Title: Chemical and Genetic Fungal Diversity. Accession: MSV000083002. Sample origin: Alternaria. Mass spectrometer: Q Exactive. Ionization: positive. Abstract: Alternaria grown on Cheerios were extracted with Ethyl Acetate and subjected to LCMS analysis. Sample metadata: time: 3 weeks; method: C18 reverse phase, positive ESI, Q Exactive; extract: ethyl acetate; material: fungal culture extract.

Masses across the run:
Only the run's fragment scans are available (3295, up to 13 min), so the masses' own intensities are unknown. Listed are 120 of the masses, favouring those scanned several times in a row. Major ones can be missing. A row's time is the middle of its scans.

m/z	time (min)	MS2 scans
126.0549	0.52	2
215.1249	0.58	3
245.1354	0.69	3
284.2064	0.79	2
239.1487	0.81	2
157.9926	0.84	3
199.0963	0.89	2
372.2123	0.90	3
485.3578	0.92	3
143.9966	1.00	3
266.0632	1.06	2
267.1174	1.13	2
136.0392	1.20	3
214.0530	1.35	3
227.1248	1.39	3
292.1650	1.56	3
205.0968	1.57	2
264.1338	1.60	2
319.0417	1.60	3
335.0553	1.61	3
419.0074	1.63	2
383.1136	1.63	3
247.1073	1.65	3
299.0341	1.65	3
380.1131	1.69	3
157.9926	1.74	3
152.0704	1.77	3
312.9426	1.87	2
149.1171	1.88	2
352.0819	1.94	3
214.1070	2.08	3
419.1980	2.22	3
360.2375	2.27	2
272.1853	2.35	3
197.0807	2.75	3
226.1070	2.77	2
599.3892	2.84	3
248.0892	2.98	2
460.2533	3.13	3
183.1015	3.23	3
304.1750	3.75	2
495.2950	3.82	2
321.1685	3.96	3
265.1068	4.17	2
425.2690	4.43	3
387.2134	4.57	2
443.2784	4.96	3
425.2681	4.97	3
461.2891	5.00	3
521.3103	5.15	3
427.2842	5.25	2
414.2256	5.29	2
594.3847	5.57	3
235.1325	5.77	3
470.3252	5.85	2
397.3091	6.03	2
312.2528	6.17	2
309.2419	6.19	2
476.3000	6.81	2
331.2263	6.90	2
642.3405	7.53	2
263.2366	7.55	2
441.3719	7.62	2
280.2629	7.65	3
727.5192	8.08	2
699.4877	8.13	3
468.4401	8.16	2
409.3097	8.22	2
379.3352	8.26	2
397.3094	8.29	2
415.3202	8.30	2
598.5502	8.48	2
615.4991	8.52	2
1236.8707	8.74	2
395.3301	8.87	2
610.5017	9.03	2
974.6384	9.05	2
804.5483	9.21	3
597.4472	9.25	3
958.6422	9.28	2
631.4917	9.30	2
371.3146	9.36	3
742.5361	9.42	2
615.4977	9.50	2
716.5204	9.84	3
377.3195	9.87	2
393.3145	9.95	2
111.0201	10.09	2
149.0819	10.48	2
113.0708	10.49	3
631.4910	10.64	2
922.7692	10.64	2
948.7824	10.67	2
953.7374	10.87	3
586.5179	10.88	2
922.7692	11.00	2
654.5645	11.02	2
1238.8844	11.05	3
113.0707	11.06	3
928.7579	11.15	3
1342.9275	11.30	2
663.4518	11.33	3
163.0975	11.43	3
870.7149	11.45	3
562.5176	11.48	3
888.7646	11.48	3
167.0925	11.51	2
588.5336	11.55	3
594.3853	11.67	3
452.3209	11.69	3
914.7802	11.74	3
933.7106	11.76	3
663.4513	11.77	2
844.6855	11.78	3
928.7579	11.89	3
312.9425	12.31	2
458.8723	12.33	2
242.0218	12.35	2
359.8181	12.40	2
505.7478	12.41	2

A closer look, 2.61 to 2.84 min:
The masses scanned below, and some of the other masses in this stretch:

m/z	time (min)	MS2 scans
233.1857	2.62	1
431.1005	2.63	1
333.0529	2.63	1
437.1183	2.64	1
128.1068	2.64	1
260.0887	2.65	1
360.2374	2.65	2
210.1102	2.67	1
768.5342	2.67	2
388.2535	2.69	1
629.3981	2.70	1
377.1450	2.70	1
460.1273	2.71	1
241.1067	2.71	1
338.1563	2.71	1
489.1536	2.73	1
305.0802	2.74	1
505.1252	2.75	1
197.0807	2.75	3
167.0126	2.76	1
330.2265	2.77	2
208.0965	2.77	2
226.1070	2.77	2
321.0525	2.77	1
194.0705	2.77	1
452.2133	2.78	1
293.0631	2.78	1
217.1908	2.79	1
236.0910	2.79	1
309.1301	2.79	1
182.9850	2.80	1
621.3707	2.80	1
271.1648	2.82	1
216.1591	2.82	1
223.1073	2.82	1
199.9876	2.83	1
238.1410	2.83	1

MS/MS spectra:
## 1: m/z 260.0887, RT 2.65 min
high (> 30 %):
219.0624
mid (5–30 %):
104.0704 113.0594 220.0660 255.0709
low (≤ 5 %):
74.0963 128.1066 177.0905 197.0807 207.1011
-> Ion formula probably C12H15NNaO4+. (p = 0.50).
Peak formulas, by exact mass:
  74.0963 C4H12N+
  104.0704 C4H10NO2+
  113.0594 C6H9O2+
  197.0807 C10H13O4+ (C2H2NNa lost)
  207.1011 C12H15O3+ (NNaO lost)
  219.0624 C10H12NaO4+ (C2H3N lost)

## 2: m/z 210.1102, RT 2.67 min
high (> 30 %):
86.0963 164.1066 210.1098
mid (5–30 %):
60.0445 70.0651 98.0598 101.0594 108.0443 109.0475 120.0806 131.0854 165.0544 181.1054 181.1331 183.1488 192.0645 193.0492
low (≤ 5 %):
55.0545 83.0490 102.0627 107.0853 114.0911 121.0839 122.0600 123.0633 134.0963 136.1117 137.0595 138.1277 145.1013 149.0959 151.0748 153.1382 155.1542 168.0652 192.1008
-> Ion formula probably C9H17NNaO3+. This ion alone may not settle the call.

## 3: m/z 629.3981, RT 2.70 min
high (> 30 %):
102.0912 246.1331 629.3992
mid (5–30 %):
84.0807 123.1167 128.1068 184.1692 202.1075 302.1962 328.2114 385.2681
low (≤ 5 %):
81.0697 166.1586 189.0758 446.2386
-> Ion formula probably C32H57N2O10+. (p = 0.60).
Structure candidates for C32H56N2O10 [M+H]+, most likely first:
  CC1(C)CC(OC(=O)CCC(=O)OCCOC(=O)CCC(=O)OC2CC(C)(C)N(CCO)C(C)(C)C2)CC(C)(C)N1CCO (in silico) 0.14
  something else 0.86
Peak formulas, by exact mass:
  81.0697 C6H9+
  84.0807 C5H10N+
  102.0912 C5H12NO+
  123.1167 C9H15+
  128.1068 C7H14NO+
  184.1692 C11H22NO+
  189.0758 C8H13O5+
  202.1075 C9H16NO4+
  246.1331 C11H20NO5+
  302.1962 C15H28NO5+
  328.2114 C17H30NO5+
  385.2681 C20H37N2O5+
  629.3992 C32H57N2O10+ (precursor)

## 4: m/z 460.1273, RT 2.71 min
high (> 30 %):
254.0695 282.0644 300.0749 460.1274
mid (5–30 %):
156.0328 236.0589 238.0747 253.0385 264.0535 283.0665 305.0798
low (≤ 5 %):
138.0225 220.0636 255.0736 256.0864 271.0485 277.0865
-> No confident match or formula.

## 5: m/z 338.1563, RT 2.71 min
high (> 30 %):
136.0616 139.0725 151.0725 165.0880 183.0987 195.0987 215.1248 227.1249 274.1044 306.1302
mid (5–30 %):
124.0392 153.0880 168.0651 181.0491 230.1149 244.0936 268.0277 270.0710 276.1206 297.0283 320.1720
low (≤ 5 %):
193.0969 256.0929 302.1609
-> Ion formula probably C15H25NNaO6+. A better scan would help confirm this. (p = 0.70).
Peak formulas, by exact mass:
  124.0392 C6H6NO2+
  139.0725 C6H12NaO2+
  151.0725 C7H12NaO2+
  153.0880 C7H14NaO2+
  165.0880 C8H14NaO2+
  168.0651 C8H10NO3+
  181.0491 C9H9O4+
  183.0987 C8H16NaO3+
  195.0987 C9H16NaO3+
  215.1248 C9H20NaO4+
  227.1249 C10H20NaO4+
  230.1149 C12H17NNaO2+
  276.1206 C13H19NNaO4+ (C2H6O2 lost)
  306.1302 C14H21NNaO5+ (CH4O lost)

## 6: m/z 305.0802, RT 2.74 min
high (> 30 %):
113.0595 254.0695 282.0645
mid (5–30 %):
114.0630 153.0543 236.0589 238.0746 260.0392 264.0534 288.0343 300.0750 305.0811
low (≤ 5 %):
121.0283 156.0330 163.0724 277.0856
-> Low-mass fragments fit 153.0543 C8H9O3+, 113.0595 C6H9O2+.

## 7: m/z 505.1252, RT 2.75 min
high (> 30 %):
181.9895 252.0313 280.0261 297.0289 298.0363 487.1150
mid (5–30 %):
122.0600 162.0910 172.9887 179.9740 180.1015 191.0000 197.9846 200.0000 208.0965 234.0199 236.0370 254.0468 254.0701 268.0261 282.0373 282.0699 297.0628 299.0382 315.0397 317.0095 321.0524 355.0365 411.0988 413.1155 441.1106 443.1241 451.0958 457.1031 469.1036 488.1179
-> Likely iron adduct ion: FeC16H35NO11S+. (p = 0.71)

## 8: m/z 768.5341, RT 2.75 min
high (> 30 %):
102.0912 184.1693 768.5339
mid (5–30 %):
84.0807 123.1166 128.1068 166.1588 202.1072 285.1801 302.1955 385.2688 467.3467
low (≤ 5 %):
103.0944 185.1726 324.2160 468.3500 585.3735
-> Low-mass fragments fit 166.1588 C11H20N+, 128.1068 C7H14NO+, 123.1166 C9H15+, 102.0912 C5H12NO+, 84.0807 C5H10N+.

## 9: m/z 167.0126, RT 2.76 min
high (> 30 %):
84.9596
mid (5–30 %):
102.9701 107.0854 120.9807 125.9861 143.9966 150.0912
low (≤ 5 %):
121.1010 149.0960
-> Reads as inorganic or metal-containing ion. (p = 0.80)

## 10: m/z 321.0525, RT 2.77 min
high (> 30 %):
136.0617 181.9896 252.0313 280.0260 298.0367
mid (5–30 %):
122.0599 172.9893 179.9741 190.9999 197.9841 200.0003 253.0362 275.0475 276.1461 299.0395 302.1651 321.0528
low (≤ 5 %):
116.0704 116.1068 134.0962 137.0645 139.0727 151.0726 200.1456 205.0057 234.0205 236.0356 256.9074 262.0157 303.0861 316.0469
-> Likely iron adduct ion: FeC13H17N2O4+. (p = 0.72)

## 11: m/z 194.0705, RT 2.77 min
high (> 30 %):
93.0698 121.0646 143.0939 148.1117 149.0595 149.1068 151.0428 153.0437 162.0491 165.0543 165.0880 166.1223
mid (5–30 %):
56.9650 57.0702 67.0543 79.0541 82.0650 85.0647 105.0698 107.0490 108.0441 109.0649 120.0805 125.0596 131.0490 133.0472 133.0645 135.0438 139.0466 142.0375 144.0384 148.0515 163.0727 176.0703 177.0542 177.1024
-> Low-mass fragments fit 85.0647 C5H9O+, 82.0650 C5H8N+, 57.0702 C4H9+.

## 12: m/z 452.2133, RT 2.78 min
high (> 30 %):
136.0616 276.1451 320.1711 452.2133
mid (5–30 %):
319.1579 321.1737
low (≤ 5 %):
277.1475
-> Neutral losses: C5H8O4 to 320.1711. Low-mass fragments fit 136.0616 C5H6N5+.

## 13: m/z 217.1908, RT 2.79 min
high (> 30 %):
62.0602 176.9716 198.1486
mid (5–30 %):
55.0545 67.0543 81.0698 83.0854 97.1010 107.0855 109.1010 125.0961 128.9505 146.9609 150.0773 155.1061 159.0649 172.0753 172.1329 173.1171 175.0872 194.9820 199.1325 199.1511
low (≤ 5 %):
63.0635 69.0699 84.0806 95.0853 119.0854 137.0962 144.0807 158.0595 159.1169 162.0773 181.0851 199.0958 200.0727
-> Neutral losses: C2H7N to 172.1329. Low-mass fragments fit 172.1329 C9H18NO2+, 109.1010 C8H13+, 97.1010 C7H13+, 83.0854 C6H11+, 81.0698 C6H9+, 67.0543 C5H7+, 62.0602 C2H8NO+, 55.0545 C4H7+.

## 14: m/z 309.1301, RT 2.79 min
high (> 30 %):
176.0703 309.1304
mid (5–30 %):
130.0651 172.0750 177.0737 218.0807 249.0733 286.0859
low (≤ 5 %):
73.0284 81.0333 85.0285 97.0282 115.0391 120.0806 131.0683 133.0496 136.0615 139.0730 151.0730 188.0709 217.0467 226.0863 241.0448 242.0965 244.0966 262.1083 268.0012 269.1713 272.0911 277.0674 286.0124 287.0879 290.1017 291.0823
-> Ion formula probably C14H22NaO6+. This ion alone may not settle the call.

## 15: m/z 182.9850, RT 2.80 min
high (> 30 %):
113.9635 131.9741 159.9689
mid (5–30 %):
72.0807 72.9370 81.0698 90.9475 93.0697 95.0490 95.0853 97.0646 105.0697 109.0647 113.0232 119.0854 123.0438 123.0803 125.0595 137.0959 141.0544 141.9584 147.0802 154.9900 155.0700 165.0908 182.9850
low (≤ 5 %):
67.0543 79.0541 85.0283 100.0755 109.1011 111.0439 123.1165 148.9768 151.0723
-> Likely iron adduct ion: FeC5H7N2O2+. A better scan would help confirm this. (p = 0.92)

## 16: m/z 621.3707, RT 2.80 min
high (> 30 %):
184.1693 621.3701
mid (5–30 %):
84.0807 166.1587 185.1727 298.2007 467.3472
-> Low-mass fragments fit 166.1587 C11H20N+, 84.0807 C5H10N+.

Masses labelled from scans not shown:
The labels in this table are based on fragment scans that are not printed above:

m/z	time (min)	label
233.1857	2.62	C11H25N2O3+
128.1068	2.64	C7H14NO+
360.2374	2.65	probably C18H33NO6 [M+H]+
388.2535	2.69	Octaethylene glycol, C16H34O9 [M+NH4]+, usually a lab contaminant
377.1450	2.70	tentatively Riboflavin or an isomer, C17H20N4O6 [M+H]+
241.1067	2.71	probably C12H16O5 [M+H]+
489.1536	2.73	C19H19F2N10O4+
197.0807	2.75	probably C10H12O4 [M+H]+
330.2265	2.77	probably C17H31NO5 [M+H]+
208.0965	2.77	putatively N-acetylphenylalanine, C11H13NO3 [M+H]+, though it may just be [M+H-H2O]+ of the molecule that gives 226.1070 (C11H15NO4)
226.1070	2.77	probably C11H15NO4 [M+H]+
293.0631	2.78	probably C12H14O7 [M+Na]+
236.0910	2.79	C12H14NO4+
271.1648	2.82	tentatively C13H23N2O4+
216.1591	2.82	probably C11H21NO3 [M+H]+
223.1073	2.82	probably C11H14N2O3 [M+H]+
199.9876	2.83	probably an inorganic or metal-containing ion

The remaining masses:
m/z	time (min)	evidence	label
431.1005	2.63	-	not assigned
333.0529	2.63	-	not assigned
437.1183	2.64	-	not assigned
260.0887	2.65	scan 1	tentatively C12H15NNaO4+
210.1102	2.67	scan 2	tentatively C9H17NNaO3+
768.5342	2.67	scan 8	not assigned
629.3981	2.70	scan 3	tentatively C32H57N2O10+
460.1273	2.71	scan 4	not assigned
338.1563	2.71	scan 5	tentatively C15H25NNaO6+
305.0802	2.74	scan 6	not assigned
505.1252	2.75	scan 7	probably an iron adduct ion
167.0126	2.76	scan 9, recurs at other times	probably an inorganic or metal-containing ion (perhaps background, or a peak's tail)
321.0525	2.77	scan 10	probably an iron adduct ion
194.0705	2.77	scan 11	not assigned
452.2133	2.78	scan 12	not assigned
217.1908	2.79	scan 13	not assigned
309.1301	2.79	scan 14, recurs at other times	tentatively C14H22NaO6+ (perhaps background, or a peak's tail)
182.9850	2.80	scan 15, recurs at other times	probably an iron adduct ion (perhaps background, or a peak's tail)
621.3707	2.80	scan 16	not assigned
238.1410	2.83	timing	probably [M+Na]+ of the molecule that gives 216.1591 (C11H21NO3)

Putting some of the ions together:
- At 2.82 min, 2 masses probably come from one molecule, C11H21NO3: 216.1591 [M+H]+ and 238.1410 [M+Na]+.